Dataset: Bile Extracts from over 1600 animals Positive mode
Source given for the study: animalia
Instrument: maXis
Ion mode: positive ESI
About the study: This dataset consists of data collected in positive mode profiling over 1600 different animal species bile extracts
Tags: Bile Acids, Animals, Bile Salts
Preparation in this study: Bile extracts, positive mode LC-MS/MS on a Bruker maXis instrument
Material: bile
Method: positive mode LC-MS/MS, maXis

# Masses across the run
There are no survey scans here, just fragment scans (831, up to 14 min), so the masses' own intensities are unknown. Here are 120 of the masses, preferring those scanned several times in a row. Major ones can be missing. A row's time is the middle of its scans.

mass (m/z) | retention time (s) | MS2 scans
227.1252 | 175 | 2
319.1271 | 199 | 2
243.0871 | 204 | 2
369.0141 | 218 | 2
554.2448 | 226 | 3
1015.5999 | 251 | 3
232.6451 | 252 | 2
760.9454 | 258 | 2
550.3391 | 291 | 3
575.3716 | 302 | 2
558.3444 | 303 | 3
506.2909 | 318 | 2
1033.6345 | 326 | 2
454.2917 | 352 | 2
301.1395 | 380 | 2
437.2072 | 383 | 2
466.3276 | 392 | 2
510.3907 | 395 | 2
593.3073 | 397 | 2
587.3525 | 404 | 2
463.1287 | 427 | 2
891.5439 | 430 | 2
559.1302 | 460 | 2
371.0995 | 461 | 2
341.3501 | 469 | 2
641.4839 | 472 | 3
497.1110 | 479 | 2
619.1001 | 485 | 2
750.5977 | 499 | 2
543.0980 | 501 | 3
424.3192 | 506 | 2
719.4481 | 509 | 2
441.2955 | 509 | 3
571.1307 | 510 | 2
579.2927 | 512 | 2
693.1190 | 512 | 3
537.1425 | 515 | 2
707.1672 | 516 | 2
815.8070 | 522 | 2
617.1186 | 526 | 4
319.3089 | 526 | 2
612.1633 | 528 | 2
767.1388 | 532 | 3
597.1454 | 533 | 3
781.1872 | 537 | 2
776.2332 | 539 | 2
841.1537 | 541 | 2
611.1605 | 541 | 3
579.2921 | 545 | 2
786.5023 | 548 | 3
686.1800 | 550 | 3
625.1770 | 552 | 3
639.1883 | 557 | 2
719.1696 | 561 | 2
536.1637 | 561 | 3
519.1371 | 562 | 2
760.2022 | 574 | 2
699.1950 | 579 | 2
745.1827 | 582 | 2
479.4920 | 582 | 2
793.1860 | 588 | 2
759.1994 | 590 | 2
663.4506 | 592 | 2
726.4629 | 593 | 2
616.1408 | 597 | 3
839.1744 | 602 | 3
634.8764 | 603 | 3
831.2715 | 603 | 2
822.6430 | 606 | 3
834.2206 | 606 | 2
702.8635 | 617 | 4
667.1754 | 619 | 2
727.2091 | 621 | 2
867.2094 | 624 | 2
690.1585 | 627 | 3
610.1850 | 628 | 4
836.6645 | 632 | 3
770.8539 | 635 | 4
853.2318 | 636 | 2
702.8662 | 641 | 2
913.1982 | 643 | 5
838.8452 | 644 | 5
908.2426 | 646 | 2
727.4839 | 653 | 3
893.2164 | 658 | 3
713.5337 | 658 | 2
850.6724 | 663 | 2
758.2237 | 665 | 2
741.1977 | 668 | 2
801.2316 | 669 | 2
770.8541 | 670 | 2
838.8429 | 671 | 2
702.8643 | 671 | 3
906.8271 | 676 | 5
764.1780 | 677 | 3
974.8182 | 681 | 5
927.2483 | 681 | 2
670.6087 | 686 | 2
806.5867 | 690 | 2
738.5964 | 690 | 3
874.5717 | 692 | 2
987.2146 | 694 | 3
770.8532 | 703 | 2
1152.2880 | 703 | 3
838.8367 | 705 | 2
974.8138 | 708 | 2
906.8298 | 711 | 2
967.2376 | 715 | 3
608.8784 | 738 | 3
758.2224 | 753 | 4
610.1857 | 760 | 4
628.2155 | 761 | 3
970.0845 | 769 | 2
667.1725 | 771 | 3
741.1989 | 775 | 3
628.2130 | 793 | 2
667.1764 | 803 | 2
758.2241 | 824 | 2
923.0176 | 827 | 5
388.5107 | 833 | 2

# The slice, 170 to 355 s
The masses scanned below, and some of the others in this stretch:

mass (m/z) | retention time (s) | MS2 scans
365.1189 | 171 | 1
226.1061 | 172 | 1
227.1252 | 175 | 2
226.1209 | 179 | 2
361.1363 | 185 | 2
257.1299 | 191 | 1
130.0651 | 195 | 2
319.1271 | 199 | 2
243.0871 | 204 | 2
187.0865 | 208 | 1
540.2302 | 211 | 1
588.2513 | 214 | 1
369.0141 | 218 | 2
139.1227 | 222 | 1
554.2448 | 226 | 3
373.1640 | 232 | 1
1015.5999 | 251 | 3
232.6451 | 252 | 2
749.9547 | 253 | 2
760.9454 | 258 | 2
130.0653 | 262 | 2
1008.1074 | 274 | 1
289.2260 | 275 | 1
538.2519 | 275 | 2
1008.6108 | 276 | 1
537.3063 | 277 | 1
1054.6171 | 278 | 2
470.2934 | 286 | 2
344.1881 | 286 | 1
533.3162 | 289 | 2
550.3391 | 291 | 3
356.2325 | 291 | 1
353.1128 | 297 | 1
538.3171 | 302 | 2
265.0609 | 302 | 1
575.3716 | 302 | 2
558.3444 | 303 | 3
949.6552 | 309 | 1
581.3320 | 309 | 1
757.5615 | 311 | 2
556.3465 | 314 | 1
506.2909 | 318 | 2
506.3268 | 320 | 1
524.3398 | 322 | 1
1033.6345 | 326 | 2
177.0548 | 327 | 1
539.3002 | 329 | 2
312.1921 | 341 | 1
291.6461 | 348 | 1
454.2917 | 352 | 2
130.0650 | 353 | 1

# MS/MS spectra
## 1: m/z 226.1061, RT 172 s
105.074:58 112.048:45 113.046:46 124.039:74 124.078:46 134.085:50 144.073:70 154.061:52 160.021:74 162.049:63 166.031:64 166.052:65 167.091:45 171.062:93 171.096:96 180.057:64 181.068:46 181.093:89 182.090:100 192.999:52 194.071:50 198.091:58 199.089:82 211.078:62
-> Tentative composition C9H17NNaO4+. Another ion of the same compound would help confirm this.

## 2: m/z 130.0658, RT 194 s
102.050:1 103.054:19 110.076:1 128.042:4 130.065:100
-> Tentative composition C9H8N+. Estimated probability 0.58.

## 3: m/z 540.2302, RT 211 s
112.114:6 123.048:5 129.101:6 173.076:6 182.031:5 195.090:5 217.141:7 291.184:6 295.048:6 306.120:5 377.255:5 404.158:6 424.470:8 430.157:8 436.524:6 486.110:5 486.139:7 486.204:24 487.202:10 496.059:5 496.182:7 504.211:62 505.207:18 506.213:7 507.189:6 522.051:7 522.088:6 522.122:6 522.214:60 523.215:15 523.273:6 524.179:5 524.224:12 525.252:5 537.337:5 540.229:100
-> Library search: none. No formula scored well. Neutral losses: 2 H2O to 504.211.

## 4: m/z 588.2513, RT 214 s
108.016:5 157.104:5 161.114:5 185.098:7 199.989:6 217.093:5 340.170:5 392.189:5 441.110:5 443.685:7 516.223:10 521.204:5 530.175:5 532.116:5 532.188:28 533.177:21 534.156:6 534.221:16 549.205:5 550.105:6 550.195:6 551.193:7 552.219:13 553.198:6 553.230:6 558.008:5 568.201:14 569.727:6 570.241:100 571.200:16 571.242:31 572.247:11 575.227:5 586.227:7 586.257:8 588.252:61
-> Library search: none. No formula scored well. Neutral losses: H2O to 570.241, 3 H2O to 534.221, C4H8 to 532.188.

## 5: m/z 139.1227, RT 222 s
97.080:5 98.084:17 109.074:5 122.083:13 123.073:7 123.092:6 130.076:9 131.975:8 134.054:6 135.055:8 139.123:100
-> C8H15N2+; most likely C8H14N2 as [M+H]+. No structure assigned.

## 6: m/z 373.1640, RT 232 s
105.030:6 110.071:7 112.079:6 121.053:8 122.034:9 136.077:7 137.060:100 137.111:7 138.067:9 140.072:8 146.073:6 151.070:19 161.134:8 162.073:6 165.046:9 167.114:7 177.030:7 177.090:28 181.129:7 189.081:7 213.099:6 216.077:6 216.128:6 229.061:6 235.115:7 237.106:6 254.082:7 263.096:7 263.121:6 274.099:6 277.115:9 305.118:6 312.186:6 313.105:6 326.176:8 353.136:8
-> Tentatively arctigenin, COc1cc(CC2C(=O)OCC2Cc2ccc(OC)c(OC)c2)ccc1O or a related isomer (C21H24O6, [M+H]+). Estimated probability 0.70. Likely class: Furanoid lignans.
Candidates for C21H24O6 [M+H]+, with the chance of each:
  0.28 arctigenin, COc1cc(CC2C(=O)OCC2Cc2ccc(OC)c(OC)c2)ccc1O
  0.07 Prestegane A, COc1ccc(CC2C(=O)OCC2Cc2ccc(OC)c(OC)c2)cc1O
  0.65 other

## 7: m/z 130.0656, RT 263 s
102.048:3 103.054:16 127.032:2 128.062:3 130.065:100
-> Tentative composition C9H8N+. Estimated probability 0.78.

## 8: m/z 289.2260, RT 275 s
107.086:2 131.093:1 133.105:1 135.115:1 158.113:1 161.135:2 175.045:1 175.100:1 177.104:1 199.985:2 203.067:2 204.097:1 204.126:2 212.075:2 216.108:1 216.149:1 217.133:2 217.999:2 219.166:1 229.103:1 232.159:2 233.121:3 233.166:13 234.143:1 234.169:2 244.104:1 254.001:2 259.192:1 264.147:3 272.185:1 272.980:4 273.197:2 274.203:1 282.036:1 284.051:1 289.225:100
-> Peaks explained: 273.197 C17H25N2O+, 233.166 C14H21N2O+. Tentative composition C18H29N2O+.

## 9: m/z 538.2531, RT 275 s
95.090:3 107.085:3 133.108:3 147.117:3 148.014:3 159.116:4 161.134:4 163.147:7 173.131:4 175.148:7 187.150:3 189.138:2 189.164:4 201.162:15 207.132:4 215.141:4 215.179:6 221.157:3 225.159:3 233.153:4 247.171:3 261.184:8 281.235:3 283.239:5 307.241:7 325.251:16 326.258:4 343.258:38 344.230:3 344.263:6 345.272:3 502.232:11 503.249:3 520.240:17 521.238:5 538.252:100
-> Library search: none. No formula scored well. Neutral losses: 2 H2O to 502.232. Fragments with one fitting formula: 147.117 C11H15+, 107.085 C8H11+.

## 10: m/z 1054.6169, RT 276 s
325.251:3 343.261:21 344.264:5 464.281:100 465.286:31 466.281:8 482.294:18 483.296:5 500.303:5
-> Tentatively CC(CCC(CCO)OS(=O)(=O)O)C1CCC2C3C(O)CC4CC(O)CCC4(C)C3CC(O)C12C or a related isomer (C26H46O8S, [2M+NH4]+). Another ion of the same compound would help confirm this. Estimated probability 0.51.

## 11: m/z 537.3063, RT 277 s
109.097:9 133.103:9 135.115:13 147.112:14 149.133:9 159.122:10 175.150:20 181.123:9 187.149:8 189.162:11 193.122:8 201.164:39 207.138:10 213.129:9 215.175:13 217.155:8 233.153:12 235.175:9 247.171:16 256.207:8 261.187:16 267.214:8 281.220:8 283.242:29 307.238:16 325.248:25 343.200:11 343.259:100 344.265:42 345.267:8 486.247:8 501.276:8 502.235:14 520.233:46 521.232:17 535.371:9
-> The ion is C29H45O9+. Some main peaks are unassigned, so the spectrum may be mixed.

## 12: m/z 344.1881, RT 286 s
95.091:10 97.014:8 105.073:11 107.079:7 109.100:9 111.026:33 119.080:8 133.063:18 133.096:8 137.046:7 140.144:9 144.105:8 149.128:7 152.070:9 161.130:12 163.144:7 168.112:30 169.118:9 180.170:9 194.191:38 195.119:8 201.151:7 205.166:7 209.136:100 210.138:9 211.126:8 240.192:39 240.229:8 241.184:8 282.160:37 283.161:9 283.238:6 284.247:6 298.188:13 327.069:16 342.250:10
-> Peaks explained: 209.136 C13H21S+, 194.191 C13H24N+. Tentative composition C17H30NO4S+. Estimated probability 0.52.

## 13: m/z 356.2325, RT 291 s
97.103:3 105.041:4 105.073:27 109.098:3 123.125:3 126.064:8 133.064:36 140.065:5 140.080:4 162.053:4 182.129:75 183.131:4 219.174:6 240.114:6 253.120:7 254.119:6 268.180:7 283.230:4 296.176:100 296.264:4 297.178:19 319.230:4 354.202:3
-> Tentative composition C21H30N3O2+. Estimated probability 0.52.

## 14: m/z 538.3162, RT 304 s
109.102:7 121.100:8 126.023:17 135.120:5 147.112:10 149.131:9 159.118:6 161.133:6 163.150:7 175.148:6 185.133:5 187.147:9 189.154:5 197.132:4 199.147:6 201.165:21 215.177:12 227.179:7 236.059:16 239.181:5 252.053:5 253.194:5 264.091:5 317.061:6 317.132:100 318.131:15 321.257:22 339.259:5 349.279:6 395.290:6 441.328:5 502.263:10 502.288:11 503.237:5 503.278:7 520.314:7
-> The ion is C29H48NO6S+. A better scan would help confirm this.

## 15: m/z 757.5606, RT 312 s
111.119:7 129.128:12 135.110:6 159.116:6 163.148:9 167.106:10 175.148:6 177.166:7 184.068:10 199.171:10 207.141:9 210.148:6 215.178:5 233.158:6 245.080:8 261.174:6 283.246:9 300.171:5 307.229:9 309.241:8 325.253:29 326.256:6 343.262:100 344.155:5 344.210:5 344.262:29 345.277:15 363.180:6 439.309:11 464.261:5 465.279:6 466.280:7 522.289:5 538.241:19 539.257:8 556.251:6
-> Assigned product ions: 345.277 C23H37O2+, 343.262 C23H35O2+, 325.253 C23H33O+, 129.128 C8H17O+. Tentative composition C46H77O8+. Estimated probability 0.60.

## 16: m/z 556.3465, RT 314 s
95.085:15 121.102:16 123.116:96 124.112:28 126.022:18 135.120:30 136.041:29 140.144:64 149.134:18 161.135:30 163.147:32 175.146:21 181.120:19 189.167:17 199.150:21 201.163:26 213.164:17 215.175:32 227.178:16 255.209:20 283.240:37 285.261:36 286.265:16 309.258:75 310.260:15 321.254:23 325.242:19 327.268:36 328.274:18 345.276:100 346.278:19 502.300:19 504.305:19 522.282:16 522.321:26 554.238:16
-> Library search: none. No formula scored well. Fragments with one fitting formula: 140.144 C9H18N+, 124.112 C8H14N+, 121.102 C9H13+.

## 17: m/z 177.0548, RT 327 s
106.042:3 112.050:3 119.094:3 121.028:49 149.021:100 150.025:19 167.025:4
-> The ion is C10H9O3+. A better scan would help confirm this. Some main peaks are unassigned, so the spectrum may be mixed.

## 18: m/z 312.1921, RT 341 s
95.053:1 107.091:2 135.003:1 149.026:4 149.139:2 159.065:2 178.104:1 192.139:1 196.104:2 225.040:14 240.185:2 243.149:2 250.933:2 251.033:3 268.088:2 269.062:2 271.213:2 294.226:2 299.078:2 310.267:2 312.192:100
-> The ion is C18H27NNaO2+. Another ion of the same compound would help confirm this.

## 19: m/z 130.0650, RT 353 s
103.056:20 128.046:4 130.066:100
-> Tentative composition C9H8N+. A better scan would help confirm this.

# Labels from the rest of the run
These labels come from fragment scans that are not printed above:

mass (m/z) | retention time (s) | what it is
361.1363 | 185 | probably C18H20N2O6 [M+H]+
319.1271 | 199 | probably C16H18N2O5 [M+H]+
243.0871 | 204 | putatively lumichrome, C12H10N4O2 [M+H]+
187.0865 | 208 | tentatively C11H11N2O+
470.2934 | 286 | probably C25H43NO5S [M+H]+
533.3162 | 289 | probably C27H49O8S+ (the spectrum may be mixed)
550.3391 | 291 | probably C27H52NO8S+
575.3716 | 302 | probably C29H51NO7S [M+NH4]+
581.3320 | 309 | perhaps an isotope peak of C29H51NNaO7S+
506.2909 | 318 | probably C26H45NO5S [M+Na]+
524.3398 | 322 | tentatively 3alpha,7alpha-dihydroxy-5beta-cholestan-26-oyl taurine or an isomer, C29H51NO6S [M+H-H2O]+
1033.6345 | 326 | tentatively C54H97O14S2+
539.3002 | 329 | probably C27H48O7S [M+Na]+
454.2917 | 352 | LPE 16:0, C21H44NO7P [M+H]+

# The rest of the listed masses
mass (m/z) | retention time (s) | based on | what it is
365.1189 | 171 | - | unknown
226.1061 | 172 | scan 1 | tentatively C9H17NNaO4+
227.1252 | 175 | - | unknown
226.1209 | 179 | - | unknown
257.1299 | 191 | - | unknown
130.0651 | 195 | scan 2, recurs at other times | tentatively C9H8N+ (perhaps background, or a peak's tail)
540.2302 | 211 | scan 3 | unknown
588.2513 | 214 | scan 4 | unknown
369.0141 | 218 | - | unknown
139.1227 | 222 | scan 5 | probably C8H14N2 [M+H]+
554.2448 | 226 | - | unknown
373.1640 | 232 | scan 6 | tentatively arctigenin or an isomer, C21H24O6 [M+H]+
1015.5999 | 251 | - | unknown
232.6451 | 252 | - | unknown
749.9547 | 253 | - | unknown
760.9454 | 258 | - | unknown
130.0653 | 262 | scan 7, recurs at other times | tentatively C9H8N+ (perhaps background, or a peak's tail)
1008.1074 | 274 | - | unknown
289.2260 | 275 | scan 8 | tentatively C18H29N2O+
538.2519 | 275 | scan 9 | unknown
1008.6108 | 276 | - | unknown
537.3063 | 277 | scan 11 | probably C29H45O9+ (the spectrum may be mixed)
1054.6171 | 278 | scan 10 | tentatively CC(CCC(CCO)OS(=O)(=O)O)C1CCC2C3C(O)CC4CC(O)CCC4(C)C3CC(O)C12C or an isomer, C26H46O8S [2M+NH4]+
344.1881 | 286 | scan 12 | tentatively C17H30NO4S+
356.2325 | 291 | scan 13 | tentatively C21H30N3O2+
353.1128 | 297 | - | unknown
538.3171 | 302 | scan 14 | probably C29H48NO6S+
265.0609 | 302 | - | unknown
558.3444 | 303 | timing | probably [M+H]+ of the molecule that gives 575.3716 (C29H51NO7S)
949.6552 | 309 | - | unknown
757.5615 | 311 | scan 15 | tentatively C46H77O8+
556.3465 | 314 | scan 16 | unknown
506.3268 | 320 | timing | probably [M+H-2H2O]+ of the molecule that gives 524.3398 (C29H51NO6S)
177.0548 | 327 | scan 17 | probably C10H9O3+ (the spectrum may be mixed)
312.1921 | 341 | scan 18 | probably C18H27NNaO2+
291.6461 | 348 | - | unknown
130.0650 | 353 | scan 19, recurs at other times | tentatively C9H8N+ (perhaps background, or a peak's tail)

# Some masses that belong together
- At 302 s, 2 masses probably come from one molecule, C29H51NO7S: 575.3716 [M+NH4]+ and 558.3444 [M+H]+.
- At 322 s, 2 masses probably come from one molecule, tentatively 3alpha,7alpha-dihydroxy-5beta-cholestan-26-oyl taurine or an isomer (C29H51NO6S): 524.3398 [M+H-H2O]+ and 506.3268 [M+H-2H2O]+.